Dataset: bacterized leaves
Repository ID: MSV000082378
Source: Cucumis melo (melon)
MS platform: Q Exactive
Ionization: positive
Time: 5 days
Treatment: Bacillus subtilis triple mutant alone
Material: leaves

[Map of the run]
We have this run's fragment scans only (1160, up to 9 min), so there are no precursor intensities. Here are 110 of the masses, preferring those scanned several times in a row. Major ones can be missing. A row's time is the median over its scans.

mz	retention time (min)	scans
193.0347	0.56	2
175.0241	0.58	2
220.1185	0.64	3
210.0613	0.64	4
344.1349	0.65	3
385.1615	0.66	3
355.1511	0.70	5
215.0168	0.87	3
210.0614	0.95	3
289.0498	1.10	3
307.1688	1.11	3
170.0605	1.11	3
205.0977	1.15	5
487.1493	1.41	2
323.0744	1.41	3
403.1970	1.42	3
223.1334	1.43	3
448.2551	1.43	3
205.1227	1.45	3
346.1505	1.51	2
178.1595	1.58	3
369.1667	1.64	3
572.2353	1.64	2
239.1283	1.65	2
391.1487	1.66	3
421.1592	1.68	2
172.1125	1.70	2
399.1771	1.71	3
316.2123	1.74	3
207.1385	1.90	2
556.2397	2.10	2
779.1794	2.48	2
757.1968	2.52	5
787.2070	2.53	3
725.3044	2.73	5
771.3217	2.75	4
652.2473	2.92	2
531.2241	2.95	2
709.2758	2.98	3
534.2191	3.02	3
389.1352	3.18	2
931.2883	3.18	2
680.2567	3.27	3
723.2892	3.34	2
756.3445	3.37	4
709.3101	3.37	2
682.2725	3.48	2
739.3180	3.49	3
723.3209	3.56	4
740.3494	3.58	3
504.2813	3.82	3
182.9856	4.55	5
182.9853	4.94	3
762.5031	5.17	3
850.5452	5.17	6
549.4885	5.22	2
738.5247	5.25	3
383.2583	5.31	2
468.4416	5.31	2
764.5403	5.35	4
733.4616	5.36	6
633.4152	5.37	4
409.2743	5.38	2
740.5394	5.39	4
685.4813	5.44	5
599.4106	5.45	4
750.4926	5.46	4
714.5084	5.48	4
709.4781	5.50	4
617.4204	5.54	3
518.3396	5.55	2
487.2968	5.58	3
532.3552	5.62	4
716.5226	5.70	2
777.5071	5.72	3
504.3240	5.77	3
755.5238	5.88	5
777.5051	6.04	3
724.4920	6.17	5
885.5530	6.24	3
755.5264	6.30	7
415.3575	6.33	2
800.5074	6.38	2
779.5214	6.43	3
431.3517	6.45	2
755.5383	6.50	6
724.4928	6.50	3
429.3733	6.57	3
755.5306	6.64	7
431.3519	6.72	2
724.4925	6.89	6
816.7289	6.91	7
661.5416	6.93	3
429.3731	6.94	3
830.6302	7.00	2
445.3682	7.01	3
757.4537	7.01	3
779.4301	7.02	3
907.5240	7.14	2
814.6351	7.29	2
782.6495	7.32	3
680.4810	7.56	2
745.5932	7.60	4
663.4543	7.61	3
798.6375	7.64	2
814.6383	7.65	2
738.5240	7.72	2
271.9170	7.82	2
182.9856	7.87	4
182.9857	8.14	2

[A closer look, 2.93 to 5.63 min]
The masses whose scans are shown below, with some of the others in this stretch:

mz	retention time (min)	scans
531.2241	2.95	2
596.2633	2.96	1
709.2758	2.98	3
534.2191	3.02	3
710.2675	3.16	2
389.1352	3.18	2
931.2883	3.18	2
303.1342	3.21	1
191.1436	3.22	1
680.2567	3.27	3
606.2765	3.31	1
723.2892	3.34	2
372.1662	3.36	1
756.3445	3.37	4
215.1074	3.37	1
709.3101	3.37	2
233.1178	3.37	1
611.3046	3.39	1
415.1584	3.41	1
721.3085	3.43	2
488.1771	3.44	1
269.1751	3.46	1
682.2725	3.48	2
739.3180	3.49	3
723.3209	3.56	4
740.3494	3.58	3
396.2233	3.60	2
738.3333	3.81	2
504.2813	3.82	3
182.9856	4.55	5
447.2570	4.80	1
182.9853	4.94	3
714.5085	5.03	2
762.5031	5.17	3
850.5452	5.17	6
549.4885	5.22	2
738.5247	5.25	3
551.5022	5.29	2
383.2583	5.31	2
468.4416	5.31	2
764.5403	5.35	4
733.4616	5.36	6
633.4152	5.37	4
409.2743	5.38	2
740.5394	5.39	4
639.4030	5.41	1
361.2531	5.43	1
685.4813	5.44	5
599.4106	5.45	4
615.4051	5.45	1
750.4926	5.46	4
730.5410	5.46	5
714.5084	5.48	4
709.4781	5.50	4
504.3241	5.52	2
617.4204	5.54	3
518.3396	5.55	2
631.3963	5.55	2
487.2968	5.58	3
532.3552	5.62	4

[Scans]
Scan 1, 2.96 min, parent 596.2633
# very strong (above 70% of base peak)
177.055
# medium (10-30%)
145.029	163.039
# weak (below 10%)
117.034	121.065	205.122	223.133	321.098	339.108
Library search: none. Formula candidates: C29H43NO10P+ 0.23.

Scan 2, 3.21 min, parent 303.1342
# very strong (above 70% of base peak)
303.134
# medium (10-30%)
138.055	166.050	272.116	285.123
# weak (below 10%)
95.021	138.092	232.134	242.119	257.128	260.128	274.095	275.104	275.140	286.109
C16H19N2O4+; most likely C16H18N2O4 as [M+H]+. No structure assigned.
Peak formulas, by exact mass:
138.055 C7H8NO2+
138.092 C8H12NO+
166.050 C8H8NO3+
232.134 C14H18NO2+ (loss of C2HNO2)
257.128 C15H17N2O2+ (loss of CH2O2)
260.128 C15H18NO3+ (loss of HNCO)
272.116 C15H16N2O3+•
274.095 C14H14N2O4+•
275.104 C14H15N2O4+ (loss of C2H4)
275.140 C15H19N2O3+ (loss of CO)
285.123 C16H17N2O3+ (loss of H2O)
286.109 C16H16NO4+ (loss of NH3)
303.134 C16H19N2O4+ (precursor)

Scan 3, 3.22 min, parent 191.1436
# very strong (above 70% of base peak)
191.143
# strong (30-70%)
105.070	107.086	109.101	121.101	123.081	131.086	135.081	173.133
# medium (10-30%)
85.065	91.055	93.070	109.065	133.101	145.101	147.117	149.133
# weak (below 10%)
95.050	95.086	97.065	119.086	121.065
The ion is C13H19O+.
Possible structures for C13H18O [M+H]+ (probability):
25% 4-(2,6,6-trimethylcyclohex-2-en-1-ylidene)but-3-en-2-one, CC(=O)C=C=C1C(C)=CCCC1(C)C
7% 4-(6,6-dimethyl-2-bicyclo[3.1.1]hept-2-enyl)but-3-en-2-one, CC(=O)C=CC1=CCC2CC1C2(C)C
4% 6,10-dimethylundeca-3,5,7,9-tetraen-2-one, CC(=O)C=CC=C(C)C=CC=C(C)C
4% CC(=O)C=CC1=C(C)CC2C1C2(C)C
60% not listed
Peak formulas, by exact mass:
85.065 C5H9O+
91.055 C7H7+
93.070 C7H9+ (loss of C6H10O)
95.050 C6H7O+ (loss of C7H12)
95.086 C7H11+ (loss of C6H8O)
97.065 C6H9O+ (loss of C7H10)
105.070 C8H9+ (loss of C5H10O)
107.086 C8H11+ (loss of C5H8O)
109.065 C7H9O+ (loss of C6H10)
109.101 C8H13+ (loss of C5H6O)
119.086 C9H11+ (loss of C4H8O)
121.065 C8H9O+ (loss of C5H10)
121.101 C9H13+ (loss of C4H6O)
123.081 C8H11O+ (loss of C5H8)
131.086 C10H11+ (loss of C3H8O)
133.101 C10H13+ (loss of C3H6O)
135.081 C9H11O+ (loss of C4H8)
145.101 C11H13+ (loss of C2H6O)
147.117 C11H15+ (loss of C2H4O)
149.133 C11H17+ (loss of C2H2O)
173.133 C13H17+ (loss of H2O)
191.143 C13H19O+ (precursor)

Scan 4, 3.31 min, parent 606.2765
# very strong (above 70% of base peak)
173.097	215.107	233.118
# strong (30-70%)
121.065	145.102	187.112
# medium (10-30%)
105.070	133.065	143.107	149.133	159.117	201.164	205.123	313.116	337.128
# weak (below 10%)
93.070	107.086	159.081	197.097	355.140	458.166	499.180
Formula C27H40O14 ([M+NH4]+), rings plus double bonds: 8. No structure assigned.
Peak formulas, by exact mass:
93.070 C7H9+
105.070 C8H9+
107.086 C8H11+
121.065 C8H9O+
133.065 C9H9O+
143.107 C8H15O2+
145.102 C11H13+
149.133 C11H17+
159.081 C11H11O+
159.117 C12H15+
173.097 C12H13O+
187.112 C13H15O+
197.097 C14H13O+
201.164 C15H21+
205.123 C13H17O2+
215.107 C14H15O2+
233.118 C14H17O3+
313.116 C14H19NO7+•
337.128 C17H21O7+
355.140 C17H23O8+
458.166 C20H28NO11+

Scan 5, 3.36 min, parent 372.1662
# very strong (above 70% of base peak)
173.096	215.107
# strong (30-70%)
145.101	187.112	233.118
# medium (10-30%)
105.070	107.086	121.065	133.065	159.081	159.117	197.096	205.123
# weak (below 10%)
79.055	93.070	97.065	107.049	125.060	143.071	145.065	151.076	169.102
C17H26NO8+; most likely C17H22O8 as [M+NH4]+. No structure assigned.
Peak formulas, by exact mass:
79.055 C6H7+
93.070 C7H9+
97.065 C6H9O+
105.070 C8H9+
107.049 C7H7O+
107.086 C8H11+
121.065 C8H9O+
125.060 C7H9O2+
133.065 C9H9O+
143.071 C7H11O3+
145.065 C10H9O+
145.101 C11H13+
151.076 C9H11O2+
159.081 C11H11O+
159.117 C12H15+
169.102 C13H13+
173.096 C12H13O+
187.112 C13H15O+
197.096 C14H13O+
205.123 C13H17O2+
215.107 C14H15O2+
233.118 C14H17O3+

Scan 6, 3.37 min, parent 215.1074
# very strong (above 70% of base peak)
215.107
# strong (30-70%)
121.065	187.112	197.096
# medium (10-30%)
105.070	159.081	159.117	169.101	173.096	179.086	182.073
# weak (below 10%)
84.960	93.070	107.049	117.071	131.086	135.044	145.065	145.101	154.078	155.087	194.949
The ion is C14H15O2+.
Peak formulas, by exact mass:
93.070 C7H9+
105.070 C8H9+
107.049 C7H7O+
117.071 C9H9+ (loss of C5H6O2)
121.065 C8H9O+ (loss of C6H6O)
131.086 C10H11+ (loss of C4H4O2)
135.044 C8H7O2+ (loss of C6H8)
145.065 C10H9O+ (loss of C4H6O)
145.101 C11H13+ (loss of C3H2O2)
154.078 C12H10+•
155.087 C12H11+ (loss of C2H4O2)
159.081 C11H11O+ (loss of C3H4O)
159.117 C12H15+ (loss of C2O2)
169.101 C13H13+ (loss of CH2O2)
173.096 C12H13O+ (loss of C2H2O)
179.086 C14H11+ (loss of 2 H2O)
182.073 C13H10O+•
187.112 C13H15O+ (loss of CO)
197.096 C14H13O+ (loss of H2O)
215.107 C14H15O2+ (precursor)

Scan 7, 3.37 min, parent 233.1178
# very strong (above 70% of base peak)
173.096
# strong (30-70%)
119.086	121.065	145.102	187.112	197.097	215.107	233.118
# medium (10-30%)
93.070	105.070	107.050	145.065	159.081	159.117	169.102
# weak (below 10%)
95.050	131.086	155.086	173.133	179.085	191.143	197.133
The ion is C14H17O3+.
Peak formulas, by exact mass:
93.070 C7H9+
95.050 C6H7O+
105.070 C8H9+
107.050 C7H7O+
119.086 C9H11+
121.065 C8H9O+
131.086 C10H11+
145.065 C10H9O+ (loss of C4H8O2)
145.102 C11H13+ (loss of C3H4O3)
155.086 C12H11+ (loss of C2H6O3)
159.081 C11H11O+ (loss of C3H6O2)
159.117 C12H15+ (loss of C2H2O3)
169.102 C13H13+ (loss of CH2O2 + H2O)
173.096 C12H13O+ (loss of C2H4O2)
179.085 C14H11+ (loss of 3 H2O)
187.112 C13H15O+ (loss of CH2O2)
197.097 C14H13O+ (loss of 2 H2O)
215.107 C14H15O2+ (loss of H2O)
233.118 C14H17O3+ (precursor)

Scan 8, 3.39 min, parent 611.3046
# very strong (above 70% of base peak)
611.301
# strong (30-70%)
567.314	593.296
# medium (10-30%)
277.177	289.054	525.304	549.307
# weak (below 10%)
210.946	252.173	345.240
C29H48NaO12+; most likely C29H48O12 as [M+Na]+. No structure assigned. Class: Prenol lipids.
Peak formulas, by exact mass:
252.173 C15H24O3+•
277.177 C15H26NaO3+
289.054 C9H14NaO9+
345.240 C20H34NaO3+
525.304 C26H46NaO9+ (loss of C3H2O3)
549.307 C28H46NaO9+ (loss of CH2O3)
567.314 C28H48NaO10+ (loss of CO2)
593.296 C29H46NaO11+ (loss of H2O)
611.301 C29H48NaO12+ (precursor)

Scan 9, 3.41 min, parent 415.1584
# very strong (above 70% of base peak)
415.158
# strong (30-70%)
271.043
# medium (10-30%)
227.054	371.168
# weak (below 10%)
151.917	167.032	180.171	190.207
C17H28NaO10+; most likely C17H28O10 as [M+Na]+. No structure assigned.
Possible structures for C17H28O10 [M+Na]+ (probability):
19% CCCCCCCC(=O)OC1OC(COC(=O)CC(=O)O)C(O)C(O)C1O (in silico)
81% not listed
Peak formulas, by exact mass:
167.032 C6H8NaO4+
227.054 C8H12NaO6+
271.043 C9H12NaO8+
371.168 C16H28NaO8+ (loss of CO2)
415.158 C17H28NaO10+ (precursor)

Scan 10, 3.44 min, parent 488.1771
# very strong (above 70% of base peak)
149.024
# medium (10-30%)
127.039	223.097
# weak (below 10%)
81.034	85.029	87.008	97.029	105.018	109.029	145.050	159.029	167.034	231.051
C21H30NO12+; most likely C21H26O12 as [M+NH4]+. No structure assigned. Class: Carboxylic acids and derivatives.
Possible structures for C21H26O12 [M+NH4]+ (probability):
17% CCCCOC(=O)c1ccccc1C(=O)OC1OC(COC(=O)CC(=O)O)C(O)C(O)C1O (in silico)
83% not listed
Peak formulas, by exact mass:
85.029 C4H5O2+
97.029 C5H5O2+
105.018 C3H5O4+
127.039 C6H7O3+
145.050 C6H9O4+
149.024 C8H5O3+
167.034 C8H7O4+
223.097 C12H15O4+

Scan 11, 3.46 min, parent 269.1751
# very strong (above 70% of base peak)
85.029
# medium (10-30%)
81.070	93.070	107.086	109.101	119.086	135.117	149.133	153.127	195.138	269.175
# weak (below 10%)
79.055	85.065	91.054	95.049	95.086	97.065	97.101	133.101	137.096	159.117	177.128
The ion is C15H25O4+.
Peak formulas, by exact mass:
79.055 C6H7+
81.070 C6H9+
85.029 C4H5O2+
85.065 C5H9O+
91.054 C7H7+
93.070 C7H9+
95.049 C6H7O+
95.086 C7H11+
97.065 C6H9O+
97.101 C7H13+
107.086 C8H11+
109.101 C8H13+
119.086 C9H11+
133.101 C10H13+
135.117 C10H15+
137.096 C9H13O+
149.133 C11H17+
153.127 C10H17O+
159.117 C12H15+
177.128 C12H17O+ (loss of C3H8O3)
195.138 C12H19O2+ (loss of C3H6O2)
269.175 C15H25O4+ (precursor)

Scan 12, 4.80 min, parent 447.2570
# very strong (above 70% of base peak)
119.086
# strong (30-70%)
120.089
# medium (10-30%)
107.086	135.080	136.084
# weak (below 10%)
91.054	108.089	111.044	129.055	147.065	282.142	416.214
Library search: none. No formula scored well. Fragments with one fitting formula: 119.086 C9H11+, 107.086 C8H11+.

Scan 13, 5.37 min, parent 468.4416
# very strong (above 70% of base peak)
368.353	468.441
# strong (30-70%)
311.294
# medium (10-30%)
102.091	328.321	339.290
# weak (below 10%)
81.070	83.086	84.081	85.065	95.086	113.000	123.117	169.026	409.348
Tentatively CCCCCCCCCCCCCCCCCC(=O)OCCN1C(C)(C)CC(O)CC1(C)C or a related isomer (C29H57NO3, [M+H]+).
Peak formulas, by exact mass:
81.070 C6H9+
83.086 C6H11+
84.081 C5H10N+
85.065 C5H9O+
95.086 C7H11+
102.091 C5H12NO+
311.294 C20H39O2+
328.321 C20H42NO2+
339.290 C21H39O3+
368.353 C23H46NO2+
468.441 C29H58NO3+ (precursor)

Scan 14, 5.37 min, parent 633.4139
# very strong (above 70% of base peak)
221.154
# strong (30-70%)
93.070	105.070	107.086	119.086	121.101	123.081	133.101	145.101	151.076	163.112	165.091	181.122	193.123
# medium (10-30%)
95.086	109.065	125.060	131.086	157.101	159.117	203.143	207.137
Ion formula probably C40H57O6+.
Peak formulas, by exact mass:
93.070 C7H9+
95.086 C7H11+
105.070 C8H9+
107.086 C8H11+
109.065 C7H9O+
119.086 C9H11+
121.101 C9H13+
123.081 C8H11O+
125.060 C7H9O2+
131.086 C10H11+
133.101 C10H13+
145.101 C11H13+
151.076 C9H11O2+
157.101 C12H13+
159.117 C12H15+
163.112 C11H15O+
165.091 C10H13O2+
181.122 C11H17O2+
193.123 C12H17O2+
203.143 C14H19O+
207.137 C13H19O2+
221.154 C14H21O2+

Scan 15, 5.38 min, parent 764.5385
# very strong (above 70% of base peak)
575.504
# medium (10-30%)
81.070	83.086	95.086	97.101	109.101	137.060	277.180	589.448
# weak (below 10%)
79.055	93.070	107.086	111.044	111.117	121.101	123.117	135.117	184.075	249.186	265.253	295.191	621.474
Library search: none. No formula scored well. Fragments with one fitting formula: 135.117 C10H15+, 121.101 C9H13+, 111.117 C8H15+, 109.101 C8H13+, 97.101 C7H13+, 95.086 C7H11+, 93.070 C7H9+, 83.086 C6H11+, 81.070 C6H9+.

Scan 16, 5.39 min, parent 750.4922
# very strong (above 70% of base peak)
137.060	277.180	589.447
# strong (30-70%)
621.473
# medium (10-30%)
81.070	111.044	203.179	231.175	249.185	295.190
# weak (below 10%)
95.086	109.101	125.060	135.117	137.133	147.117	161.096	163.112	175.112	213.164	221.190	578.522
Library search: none. Formula candidates: C38H73NO11P+ 0.36. Fragments with one fitting formula: 147.117 C11H15+, 135.117 C10H15+, 125.060 C7H9O2+, 111.044 C6H7O2+, 109.101 C8H13+, 95.086 C7H11+, 81.070 C6H9+.

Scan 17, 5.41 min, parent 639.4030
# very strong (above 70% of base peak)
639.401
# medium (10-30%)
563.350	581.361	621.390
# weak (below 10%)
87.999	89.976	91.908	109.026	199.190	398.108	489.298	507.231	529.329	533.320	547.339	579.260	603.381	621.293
C40H56NaO5+; most likely C40H56O5 as [M+Na]+. No structure assigned. Another ion of the same compound would help confirm this.
Peak formulas, by exact mass:
109.026 C4H6NaO2+
529.329 C33H46NaO4+
547.339 C33H48NaO5+ (loss of C7H8)
621.390 C40H54NaO4+ (loss of H2O)
639.401 C40H56NaO5+ (precursor)

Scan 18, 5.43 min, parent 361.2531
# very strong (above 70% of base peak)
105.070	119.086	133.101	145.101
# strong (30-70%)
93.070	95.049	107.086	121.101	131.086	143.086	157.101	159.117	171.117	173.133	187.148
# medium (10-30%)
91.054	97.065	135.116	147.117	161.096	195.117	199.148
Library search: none. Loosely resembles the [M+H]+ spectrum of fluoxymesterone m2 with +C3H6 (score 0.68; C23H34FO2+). Formula candidates: C26H33O+ 0.89. Under C26H33O+: peaks explained: 199.148 C15H19+, 195.117 C15H15+, 187.148 C14H19+, 173.133 C13H17+, 171.117 C13H15+, 161.096 C11H13O+, 159.117 C12H15+, 157.101 C12H13+, 147.117 C11H15+, 145.101 C11H13+, 143.086 C11H11+, 135.116 C10H15+, 133.101 C10H13+, 131.086 C10H11+, 121.101 C9H13+, 119.086 C9H11+, 107.086 C8H11+, 105.070 C8H9+, 97.065 C6H9O+, 95.049 C6H7O+, 93.070 C7H9+, 91.054 C7H7+.

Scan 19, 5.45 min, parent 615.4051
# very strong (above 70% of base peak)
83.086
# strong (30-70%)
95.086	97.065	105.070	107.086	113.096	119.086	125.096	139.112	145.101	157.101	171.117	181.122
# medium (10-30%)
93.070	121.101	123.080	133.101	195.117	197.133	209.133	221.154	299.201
Ion formula probably C40H55O5+. Another ion of the same compound would help confirm this.
Peak formulas, by exact mass:
83.086 C6H11+
93.070 C7H9+
95.086 C7H11+
97.065 C6H9O+
105.070 C8H9+
107.086 C8H11+
113.096 C7H13O+
119.086 C9H11+
121.101 C9H13+
123.080 C8H11O+
125.096 C8H13O+
133.101 C10H13+
139.112 C9H15O+
145.101 C11H13+
157.101 C12H13+
171.117 C13H15+
181.122 C11H17O2+
195.117 C15H15+
197.133 C15H17+
209.133 C16H17+
221.154 C14H21O2+
299.201 C20H27O2+

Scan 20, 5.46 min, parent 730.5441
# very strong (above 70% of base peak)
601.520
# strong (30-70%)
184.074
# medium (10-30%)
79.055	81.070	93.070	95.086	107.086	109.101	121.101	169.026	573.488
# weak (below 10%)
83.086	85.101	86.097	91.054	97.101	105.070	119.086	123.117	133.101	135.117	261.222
C40H77NO8P+; most likely C40H76NO8P as [M+H]+. No structure assigned. Class: Glycerophospholipids.
Possible structures for C40H73O8P [M+NH4]+ (probability):
19% CCC=CCC=CCC=CCCCCCCCC(=O)OC(COC(=O)CCCCCCCCCCCCCCCCC)COP(=O)(O)OC
81% not listed
Peak formulas, by exact mass:
79.055 C6H7+
81.070 C6H9+
83.086 C6H11+
85.101 C6H13+
86.097 C5H12N+
91.054 C7H7+
93.070 C7H9+
95.086 C7H11+
97.101 C7H13+
105.070 C8H9+
107.086 C8H11+
109.101 C8H13+
119.086 C9H11+
121.101 C9H13+
123.117 C9H15+
133.101 C10H13+
135.117 C10H15+
169.026 C4H10O5P+
184.074 C5H15NO4P+
261.222 C18H29O+
573.488 C37H65O4+
601.520 C39H69O4+

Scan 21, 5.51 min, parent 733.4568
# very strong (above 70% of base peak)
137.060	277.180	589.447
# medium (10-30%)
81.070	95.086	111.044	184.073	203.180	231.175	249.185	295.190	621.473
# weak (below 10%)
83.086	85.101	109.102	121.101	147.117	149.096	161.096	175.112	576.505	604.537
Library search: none. Formula candidates: C41H65O11+ 0.15. Fragments with one fitting formula: 149.096 C10H13O+, 147.117 C11H15+, 121.101 C9H13+, 111.044 C6H7O2+, 109.102 C8H13+, 95.086 C7H11+, 85.101 C6H13+, 83.086 C6H11+, 81.070 C6H9+.

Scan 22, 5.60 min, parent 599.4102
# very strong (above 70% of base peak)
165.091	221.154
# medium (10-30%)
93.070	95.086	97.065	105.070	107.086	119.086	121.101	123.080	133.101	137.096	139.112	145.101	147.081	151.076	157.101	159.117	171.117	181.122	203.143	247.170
Ion formula probably C40H55O4+.
Peak formulas, by exact mass:
93.070 C7H9+
95.086 C7H11+
97.065 C6H9O+
105.070 C8H9+
107.086 C8H11+
119.086 C9H11+
121.101 C9H13+
123.080 C8H11O+
133.101 C10H13+
137.096 C9H13O+
139.112 C9H15O+
145.101 C11H13+
147.081 C10H11O+
151.076 C9H11O2+
157.101 C12H13+
159.117 C12H15+
165.091 C10H13O2+
171.117 C13H15+
181.122 C11H17O2+
203.143 C14H19O+
221.154 C14H21O2+
247.170 C16H23O2+

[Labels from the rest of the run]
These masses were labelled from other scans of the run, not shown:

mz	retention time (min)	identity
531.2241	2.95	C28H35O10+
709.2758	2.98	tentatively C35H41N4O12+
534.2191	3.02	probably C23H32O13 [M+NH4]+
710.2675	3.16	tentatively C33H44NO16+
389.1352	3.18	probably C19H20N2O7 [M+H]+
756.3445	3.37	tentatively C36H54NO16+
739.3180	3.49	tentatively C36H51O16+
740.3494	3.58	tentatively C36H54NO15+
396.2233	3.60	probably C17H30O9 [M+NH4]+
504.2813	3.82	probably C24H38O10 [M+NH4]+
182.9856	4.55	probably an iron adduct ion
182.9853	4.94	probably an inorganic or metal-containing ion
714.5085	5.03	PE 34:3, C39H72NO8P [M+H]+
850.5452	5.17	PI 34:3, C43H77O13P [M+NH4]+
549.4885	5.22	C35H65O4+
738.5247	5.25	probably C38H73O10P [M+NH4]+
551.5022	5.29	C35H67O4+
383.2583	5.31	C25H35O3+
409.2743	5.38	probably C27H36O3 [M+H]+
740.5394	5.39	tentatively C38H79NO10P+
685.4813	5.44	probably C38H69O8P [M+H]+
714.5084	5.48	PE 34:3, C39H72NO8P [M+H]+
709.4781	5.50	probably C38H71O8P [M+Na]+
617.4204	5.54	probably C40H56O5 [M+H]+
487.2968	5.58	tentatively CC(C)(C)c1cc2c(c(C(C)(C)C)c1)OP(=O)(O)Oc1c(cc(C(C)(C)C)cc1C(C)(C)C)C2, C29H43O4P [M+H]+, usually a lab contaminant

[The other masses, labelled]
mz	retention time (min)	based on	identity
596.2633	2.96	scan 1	not assigned
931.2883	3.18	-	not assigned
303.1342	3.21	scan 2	probably C16H18N2O4 [M+H]+
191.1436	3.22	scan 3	C13H19O+
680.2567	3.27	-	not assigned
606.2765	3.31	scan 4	probably C27H40O14 [M+NH4]+
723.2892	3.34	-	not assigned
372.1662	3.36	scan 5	probably C17H22O8 [M+NH4]+
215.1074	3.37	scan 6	C14H15O2+
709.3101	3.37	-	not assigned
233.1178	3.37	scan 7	C14H17O3+
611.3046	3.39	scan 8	probably C29H48O12 [M+Na]+
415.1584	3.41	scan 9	probably C17H28O10 [M+Na]+
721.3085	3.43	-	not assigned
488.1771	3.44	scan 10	probably C21H26O12 [M+NH4]+
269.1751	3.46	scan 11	C15H25O4+
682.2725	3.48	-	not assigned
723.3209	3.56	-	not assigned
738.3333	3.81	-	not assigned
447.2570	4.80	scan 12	not assigned
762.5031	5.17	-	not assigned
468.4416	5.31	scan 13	tentatively CCCCCCCCCCCCCCCCCC(=O)OCCN1C(C)(C)CC(O)CC1(C)C or an isomer, C29H57NO3 [M+H]+, usually a lab contaminant
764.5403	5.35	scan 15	not assigned
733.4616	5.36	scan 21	not assigned
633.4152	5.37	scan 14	tentatively C40H57O6+
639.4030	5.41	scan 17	probably C40H56O5 [M+Na]+
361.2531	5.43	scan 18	not assigned
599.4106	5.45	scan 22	tentatively C40H55O4+
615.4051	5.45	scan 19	tentatively C40H55O5+
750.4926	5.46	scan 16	not assigned
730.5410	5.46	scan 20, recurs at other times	probably C40H76NO8P [M+H]+ (perhaps background, or a peak's tail)
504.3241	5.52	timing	probably [M+NH4]+ of the molecule that gives 487.2968 (C29H43O4P), usually a lab contaminant
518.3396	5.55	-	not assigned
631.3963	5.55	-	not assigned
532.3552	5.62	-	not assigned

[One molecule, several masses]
- At 5.58 min, 2 masses probably come from one molecule, tentatively CC(C)(C)c1cc2c(c(C(C)(C)C)c1)OP(=O)(O)Oc1c(cc(C(C)(C)C)cc1C(C)(C)C)C2 (C29H43O4P), usually a lab contaminant: 487.2968 [M+H]+ and 504.3241 [M+NH4]+.